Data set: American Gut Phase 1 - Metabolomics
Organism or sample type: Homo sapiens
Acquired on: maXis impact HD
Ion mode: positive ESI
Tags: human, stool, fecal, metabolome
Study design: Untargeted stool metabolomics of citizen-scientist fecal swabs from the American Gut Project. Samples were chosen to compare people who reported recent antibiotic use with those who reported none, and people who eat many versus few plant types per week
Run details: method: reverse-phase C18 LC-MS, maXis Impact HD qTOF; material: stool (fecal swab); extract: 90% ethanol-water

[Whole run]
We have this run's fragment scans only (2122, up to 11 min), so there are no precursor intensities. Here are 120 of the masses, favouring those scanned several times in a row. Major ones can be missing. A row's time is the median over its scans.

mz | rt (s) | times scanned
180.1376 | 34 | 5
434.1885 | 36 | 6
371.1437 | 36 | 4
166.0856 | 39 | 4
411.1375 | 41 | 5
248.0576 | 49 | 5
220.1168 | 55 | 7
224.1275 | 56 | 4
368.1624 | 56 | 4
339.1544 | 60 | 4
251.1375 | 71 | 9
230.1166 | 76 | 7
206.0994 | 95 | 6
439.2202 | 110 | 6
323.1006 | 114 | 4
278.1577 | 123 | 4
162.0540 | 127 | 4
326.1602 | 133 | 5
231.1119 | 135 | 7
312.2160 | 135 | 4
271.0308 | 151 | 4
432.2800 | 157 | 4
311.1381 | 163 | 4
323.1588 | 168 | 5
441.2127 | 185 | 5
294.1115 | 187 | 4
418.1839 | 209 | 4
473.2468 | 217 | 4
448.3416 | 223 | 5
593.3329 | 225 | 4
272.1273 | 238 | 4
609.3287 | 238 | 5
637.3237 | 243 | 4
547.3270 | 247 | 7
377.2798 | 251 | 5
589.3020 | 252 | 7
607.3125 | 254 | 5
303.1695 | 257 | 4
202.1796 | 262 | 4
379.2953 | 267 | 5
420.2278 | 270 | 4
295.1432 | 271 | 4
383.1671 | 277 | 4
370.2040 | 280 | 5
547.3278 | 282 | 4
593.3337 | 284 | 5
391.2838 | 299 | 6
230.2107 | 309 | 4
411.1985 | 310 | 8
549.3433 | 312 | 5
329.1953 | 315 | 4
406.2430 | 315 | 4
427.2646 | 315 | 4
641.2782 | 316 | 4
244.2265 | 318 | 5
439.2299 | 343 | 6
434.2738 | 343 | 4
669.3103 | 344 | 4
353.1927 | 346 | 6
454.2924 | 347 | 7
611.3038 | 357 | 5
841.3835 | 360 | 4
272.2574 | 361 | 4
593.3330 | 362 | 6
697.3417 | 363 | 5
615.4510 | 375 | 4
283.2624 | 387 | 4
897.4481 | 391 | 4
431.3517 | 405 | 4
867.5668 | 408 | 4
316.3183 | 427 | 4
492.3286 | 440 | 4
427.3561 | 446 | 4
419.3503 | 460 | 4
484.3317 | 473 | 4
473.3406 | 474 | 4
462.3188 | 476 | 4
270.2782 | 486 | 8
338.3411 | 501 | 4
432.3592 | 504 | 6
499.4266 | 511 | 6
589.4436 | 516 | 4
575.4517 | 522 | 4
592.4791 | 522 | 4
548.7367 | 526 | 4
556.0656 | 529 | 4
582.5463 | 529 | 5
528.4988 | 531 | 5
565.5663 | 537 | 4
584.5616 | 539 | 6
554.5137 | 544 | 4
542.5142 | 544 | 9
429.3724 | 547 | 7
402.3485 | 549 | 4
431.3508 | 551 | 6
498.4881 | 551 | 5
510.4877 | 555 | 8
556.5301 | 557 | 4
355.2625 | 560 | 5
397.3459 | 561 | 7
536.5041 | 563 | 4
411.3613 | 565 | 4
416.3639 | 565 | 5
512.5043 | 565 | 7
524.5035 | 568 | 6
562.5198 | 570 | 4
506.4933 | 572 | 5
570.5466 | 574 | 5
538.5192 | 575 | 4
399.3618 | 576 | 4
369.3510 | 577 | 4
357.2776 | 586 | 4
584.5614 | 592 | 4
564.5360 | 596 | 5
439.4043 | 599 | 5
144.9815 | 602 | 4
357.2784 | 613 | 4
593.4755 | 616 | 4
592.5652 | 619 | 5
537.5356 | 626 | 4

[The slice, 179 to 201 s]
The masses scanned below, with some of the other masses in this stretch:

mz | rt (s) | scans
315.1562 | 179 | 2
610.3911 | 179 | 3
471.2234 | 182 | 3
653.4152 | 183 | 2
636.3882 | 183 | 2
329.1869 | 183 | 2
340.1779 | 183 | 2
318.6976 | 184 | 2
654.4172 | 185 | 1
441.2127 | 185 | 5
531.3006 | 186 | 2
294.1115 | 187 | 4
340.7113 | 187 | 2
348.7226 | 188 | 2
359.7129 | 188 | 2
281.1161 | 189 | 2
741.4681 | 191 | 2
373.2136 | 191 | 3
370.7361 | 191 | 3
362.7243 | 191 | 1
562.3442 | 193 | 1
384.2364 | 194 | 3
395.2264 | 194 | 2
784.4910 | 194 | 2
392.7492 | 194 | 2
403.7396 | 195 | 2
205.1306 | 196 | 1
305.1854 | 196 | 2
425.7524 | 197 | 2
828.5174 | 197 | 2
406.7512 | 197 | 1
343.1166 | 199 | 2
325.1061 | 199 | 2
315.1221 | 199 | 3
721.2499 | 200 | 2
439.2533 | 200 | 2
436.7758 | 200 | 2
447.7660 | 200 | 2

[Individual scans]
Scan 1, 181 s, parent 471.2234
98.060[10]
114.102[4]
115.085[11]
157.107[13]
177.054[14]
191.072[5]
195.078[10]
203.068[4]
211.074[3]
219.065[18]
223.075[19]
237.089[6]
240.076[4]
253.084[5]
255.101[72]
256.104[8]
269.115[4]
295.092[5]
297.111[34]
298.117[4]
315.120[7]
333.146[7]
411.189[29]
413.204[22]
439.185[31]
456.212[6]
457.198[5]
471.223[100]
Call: Tentative formulas, best first: C24H31N4O6+ 0.41. Low-mass fragments fit 115.085 C5H11N2O+, 98.060 C5H8NO+.

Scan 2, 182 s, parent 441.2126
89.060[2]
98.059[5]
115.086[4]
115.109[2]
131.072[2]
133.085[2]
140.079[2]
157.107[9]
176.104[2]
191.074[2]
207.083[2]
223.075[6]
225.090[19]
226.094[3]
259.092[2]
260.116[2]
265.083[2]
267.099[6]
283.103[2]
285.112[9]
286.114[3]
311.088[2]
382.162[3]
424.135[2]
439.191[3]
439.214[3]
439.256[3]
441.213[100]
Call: Low-mass fragments fit 115.086 C5H11N2O+, 89.060 C4H9O2+.

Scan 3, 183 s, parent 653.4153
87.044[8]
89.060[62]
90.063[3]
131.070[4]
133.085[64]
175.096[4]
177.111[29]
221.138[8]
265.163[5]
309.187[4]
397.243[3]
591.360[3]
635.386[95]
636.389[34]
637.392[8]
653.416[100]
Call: Low-mass fragments fit 89.060 C4H9O2+, 87.044 C4H7O2+. Often a marker: 89.060 (polyethylene glycol unit); isomers are possible.

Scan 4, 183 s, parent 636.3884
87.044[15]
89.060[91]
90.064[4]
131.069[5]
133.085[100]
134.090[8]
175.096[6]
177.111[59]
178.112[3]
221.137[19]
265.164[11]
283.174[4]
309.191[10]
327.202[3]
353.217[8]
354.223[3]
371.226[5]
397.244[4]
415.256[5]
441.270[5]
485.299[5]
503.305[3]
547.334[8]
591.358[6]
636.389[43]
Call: Low-mass fragments fit 89.060 C4H9O2+, 87.044 C4H7O2+. Often a marker: 89.060 (polyethylene glycol unit); isomers are possible.

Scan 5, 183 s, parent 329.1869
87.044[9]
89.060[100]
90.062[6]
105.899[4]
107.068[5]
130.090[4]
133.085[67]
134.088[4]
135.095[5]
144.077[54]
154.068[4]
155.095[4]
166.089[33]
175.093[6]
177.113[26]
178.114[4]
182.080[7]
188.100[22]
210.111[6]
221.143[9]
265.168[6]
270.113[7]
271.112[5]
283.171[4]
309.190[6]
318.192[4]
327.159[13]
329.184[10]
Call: Low-mass fragments fit 89.060 C4H9O2+, 87.044 C4H7O2+. Often a marker: 89.060 (polyethylene glycol unit); isomers are possible.

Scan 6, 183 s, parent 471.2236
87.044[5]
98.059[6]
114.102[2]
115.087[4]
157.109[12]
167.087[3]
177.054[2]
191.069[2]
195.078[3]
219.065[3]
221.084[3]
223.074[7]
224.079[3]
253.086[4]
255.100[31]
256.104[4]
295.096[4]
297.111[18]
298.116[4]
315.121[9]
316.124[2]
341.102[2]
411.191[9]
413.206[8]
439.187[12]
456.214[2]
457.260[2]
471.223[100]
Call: Low-mass fragments fit 115.087 C5H11N2O+, 87.044 C4H7O2+.

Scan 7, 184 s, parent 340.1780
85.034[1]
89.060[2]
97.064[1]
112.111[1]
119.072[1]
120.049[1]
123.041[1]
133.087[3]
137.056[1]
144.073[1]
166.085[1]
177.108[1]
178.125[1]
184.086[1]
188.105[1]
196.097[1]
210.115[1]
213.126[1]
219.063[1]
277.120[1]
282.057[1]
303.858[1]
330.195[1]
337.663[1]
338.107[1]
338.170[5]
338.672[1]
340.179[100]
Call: Precursor loses C6H10O5 to 178.125. Low-mass fragments fit 112.111 C7H14N+, 89.060 C4H9O2+. Often a marker: 89.060 (polyethylene glycol unit); isomers are possible.

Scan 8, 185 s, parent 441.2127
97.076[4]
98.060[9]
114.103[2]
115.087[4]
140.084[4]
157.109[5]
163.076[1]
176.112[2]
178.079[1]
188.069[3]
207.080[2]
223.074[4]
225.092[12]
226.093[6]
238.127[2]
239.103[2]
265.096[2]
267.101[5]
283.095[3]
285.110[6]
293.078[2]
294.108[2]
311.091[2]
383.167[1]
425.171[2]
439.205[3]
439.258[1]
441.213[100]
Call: Tentative formulas, best first: C23H29N4O5+ 0.15. Low-mass fragments fit 115.087 C5H11N2O+, 97.076 C5H9N2+.

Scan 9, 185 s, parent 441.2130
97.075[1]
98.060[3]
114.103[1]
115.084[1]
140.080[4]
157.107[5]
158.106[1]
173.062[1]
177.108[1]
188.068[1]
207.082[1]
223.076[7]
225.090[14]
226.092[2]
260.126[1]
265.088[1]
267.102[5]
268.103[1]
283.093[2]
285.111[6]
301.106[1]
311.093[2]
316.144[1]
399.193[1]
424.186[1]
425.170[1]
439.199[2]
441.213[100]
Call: Tentative formulas, best first: C23H29N4O5+ 0.84. If right, neutral C23H28N4O5, [M+H]+. If C23H29N4O5+: peaks explained: 424.186 C23H26N3O5+, 399.193 C22H27N2O5+, 316.144 C20H18N3O+, 301.106 C17H17O5+, 285.111 C17H17O4+, 267.102 C17H15O3+, 225.090 C15H13O2+, 223.076 C15H11O2+, 157.107 C6H13N4O+, 140.080 C6H10N3O+, 114.103 C5H12N3+, 98.060 C5H8NO+, 97.075 C5H9N2+.

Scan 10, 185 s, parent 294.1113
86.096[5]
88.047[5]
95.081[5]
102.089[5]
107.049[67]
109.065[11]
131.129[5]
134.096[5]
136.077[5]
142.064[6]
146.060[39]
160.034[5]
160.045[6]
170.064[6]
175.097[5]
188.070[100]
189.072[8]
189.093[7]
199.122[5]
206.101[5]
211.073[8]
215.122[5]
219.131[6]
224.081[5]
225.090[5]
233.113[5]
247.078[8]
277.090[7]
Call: Low-mass fragments fit 134.096 C9H12N+, 109.065 C7H9O+, 86.096 C5H12N+.

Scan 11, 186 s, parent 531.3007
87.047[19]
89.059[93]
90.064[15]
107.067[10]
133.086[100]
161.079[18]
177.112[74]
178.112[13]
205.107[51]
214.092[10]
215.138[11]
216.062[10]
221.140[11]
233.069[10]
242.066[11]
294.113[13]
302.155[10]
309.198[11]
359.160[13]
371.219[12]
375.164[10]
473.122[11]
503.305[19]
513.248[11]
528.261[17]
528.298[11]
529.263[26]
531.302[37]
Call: C23H47O13+; most likely C23H46O13 as [M+H]+. No structure assigned. Confidence 0.75.
Ranked candidates for C23H46O13 [M+H]+:
- O=C(O)CCOCCOCCOCCOCCOCCOCCOCCOCCOCCOCCO (21%)
- CC(OCCOCCOCCOCCOCCOCCOCCOCCOCCOCCO)C(=O)O (5%)
- COC(=O)COCCOCCOCCOCCOCCOCCOCCOCCOCCOCCO (5%)
- something else (69%)
Peaks:
- 89.059 C4H9O2+
- 133.086 C6H13O3+
- 161.079 C7H13O4+
- 177.112 C8H17O4+
- 205.107 C9H17O5+
- 503.305 C22H47O12+
- 531.302 C23H47O13+ (precursor)

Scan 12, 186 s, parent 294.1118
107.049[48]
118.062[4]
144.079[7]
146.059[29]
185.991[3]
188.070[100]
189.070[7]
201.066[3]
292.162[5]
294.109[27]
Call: Best ion formula, uncertain: C18H16NO3+. Confidence 0.57.
Peaks:
- 107.049 C7H7O+
- 144.079 C10H10N+
- 146.059 C9H8NO+
- 188.070 C11H10NO2+
- 294.109 C18H16NO3+ (precursor)

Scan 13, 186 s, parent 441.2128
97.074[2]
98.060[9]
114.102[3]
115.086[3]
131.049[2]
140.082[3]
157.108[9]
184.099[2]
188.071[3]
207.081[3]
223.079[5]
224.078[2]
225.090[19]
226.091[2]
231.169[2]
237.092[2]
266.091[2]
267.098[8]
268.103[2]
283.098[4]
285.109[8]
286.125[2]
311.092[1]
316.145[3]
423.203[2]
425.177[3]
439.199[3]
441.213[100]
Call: Tentative formulas, best first: C23H29N4O5+ 0.49. Low-mass fragments fit 115.086 C5H11N2O+.

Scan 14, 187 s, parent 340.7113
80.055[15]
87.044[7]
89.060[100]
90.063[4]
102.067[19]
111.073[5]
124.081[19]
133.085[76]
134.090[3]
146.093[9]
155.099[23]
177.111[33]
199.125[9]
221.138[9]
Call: Low-mass fragments fit 89.060 C4H9O2+, 87.044 C4H7O2+. Often a marker: 89.060 (polyethylene glycol unit); isomers are possible.

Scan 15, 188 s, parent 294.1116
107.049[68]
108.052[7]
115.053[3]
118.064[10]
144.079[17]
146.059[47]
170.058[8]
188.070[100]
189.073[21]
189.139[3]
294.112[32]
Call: Best ion formula, uncertain: C18H16NO3+. Confidence 0.57.
Peaks:
- 107.049 C7H7O+
- 118.064 C8H8N+
- 144.079 C10H10N+
- 146.059 C9H8NO+
- 188.070 C11H10NO2+
- 294.112 C18H16NO3+ (precursor)

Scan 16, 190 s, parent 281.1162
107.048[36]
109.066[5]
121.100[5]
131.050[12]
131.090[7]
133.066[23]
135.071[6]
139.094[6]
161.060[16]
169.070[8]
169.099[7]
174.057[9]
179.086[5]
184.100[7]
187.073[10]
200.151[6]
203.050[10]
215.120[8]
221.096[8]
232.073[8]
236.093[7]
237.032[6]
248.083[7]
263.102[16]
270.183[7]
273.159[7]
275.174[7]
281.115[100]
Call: C18H17O3+; most likely C18H16O3 as [M+H]+. No structure assigned.

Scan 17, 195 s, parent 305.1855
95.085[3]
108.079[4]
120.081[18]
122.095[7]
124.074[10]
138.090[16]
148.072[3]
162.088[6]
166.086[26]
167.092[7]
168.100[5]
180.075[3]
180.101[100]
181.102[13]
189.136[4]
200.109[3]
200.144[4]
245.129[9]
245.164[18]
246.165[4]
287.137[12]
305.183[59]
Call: Ion formula C17H25N2O3+; adduct and structure open. Confidence 0.98.
Peaks:
- 120.081 C8H10N+
- 122.095 C8H12N+
- 124.074 C7H10NO+
- 138.090 C8H12NO+
- 166.086 C9H12NO2+
- 180.101 C10H14NO2+
- 245.129 C14H17N2O2+
- 245.164 C15H21N2O+
- 305.183 C17H25N2O3+ (precursor)

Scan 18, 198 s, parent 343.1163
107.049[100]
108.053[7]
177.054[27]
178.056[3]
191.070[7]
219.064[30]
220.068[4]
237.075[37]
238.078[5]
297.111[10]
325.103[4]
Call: C19H19O6+; most likely C19H18O6 as [M+H]+. No structure assigned. Confidence 0.86.
Peaks:
- 107.049 C7H7O+
- 177.054 C10H9O3+
- 191.070 C11H11O3+
- 219.064 C12H11O4+
- 237.075 C12H13O5+
- 297.111 C18H17O4+

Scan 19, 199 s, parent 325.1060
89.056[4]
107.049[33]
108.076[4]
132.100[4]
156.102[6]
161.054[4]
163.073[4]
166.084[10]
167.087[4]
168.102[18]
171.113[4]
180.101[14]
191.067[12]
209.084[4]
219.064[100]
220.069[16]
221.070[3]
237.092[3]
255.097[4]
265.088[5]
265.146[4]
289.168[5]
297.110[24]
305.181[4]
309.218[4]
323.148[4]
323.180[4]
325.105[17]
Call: Comes out with scan 18, and together they fit one molecule, C19H18O6, as [M+H]+ there and [M+H-H2O]+ here. The ion is then C19H17O5+.
Peaks:
- 107.049 C7H7O+
- 219.064 C12H11O4+
- 297.110 C18H17O4+
- 325.105 C19H17O5+ (precursor)

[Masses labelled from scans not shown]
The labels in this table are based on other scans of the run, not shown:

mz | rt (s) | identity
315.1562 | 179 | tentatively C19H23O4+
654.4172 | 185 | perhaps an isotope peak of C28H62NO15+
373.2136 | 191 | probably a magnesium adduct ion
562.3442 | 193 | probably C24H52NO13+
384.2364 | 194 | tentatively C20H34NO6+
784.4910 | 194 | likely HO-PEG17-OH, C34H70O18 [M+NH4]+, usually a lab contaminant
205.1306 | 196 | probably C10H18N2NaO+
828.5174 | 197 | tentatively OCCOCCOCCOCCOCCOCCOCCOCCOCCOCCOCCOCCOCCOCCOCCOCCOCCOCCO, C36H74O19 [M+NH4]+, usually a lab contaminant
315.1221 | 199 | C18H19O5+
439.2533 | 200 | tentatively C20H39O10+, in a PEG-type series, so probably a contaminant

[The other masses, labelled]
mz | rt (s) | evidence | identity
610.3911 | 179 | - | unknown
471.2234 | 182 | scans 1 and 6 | unknown
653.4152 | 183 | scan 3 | unknown
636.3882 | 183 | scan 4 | unknown
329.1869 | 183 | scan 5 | unknown
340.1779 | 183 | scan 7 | unknown
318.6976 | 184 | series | probably a PEG-type polymer or detergent, in a series 44.026 Da apart in neutral mass
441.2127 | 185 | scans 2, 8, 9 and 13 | unknown
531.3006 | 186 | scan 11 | probably C23H46O13 [M+H]+
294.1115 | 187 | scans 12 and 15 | tentatively C18H16NO3+
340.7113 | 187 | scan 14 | unknown
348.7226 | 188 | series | probably a PEG-type polymer or detergent, in a series 44.026 Da apart in neutral mass
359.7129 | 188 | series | probably a PEG-type polymer or detergent, in a series 44.026 Da apart in neutral mass
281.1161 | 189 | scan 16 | probably C18H16O3 [M+H]+
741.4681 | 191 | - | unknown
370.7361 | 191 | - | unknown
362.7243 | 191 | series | probably a PEG-type polymer or detergent, in a series 44.026 Da apart in neutral mass
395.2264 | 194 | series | probably a PEG-type polymer or detergent, in a series 44.026 Da apart in neutral mass
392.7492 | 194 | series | probably a PEG-type polymer or detergent, in a series 44.026 Da apart in neutral mass
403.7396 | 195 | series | probably a PEG-type polymer or detergent, in a series 44.026 Da apart in neutral mass
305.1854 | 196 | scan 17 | C17H25N2O3+
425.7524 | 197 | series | probably a PEG-type polymer or detergent, in a series 44.026 Da apart in neutral mass
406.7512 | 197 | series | probably a PEG-type polymer or detergent, in a series 44.026 Da apart in neutral mass
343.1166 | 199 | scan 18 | probably C19H18O6 [M+H]+
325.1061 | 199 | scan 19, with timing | probably [M+H-H2O]+ of the molecule that gives 343.1166 (C19H18O6)
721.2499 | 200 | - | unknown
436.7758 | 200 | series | probably a PEG-type polymer or detergent, in a series 44.026 Da apart in neutral mass
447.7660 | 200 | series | probably a PEG-type polymer or detergent, in a series 44.026 Da apart in neutral mass

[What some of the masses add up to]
- At 199 s, 2 masses probably come from one molecule, C19H18O6: 343.1166 [M+H]+ and 325.1061 [M+H-H2O]+.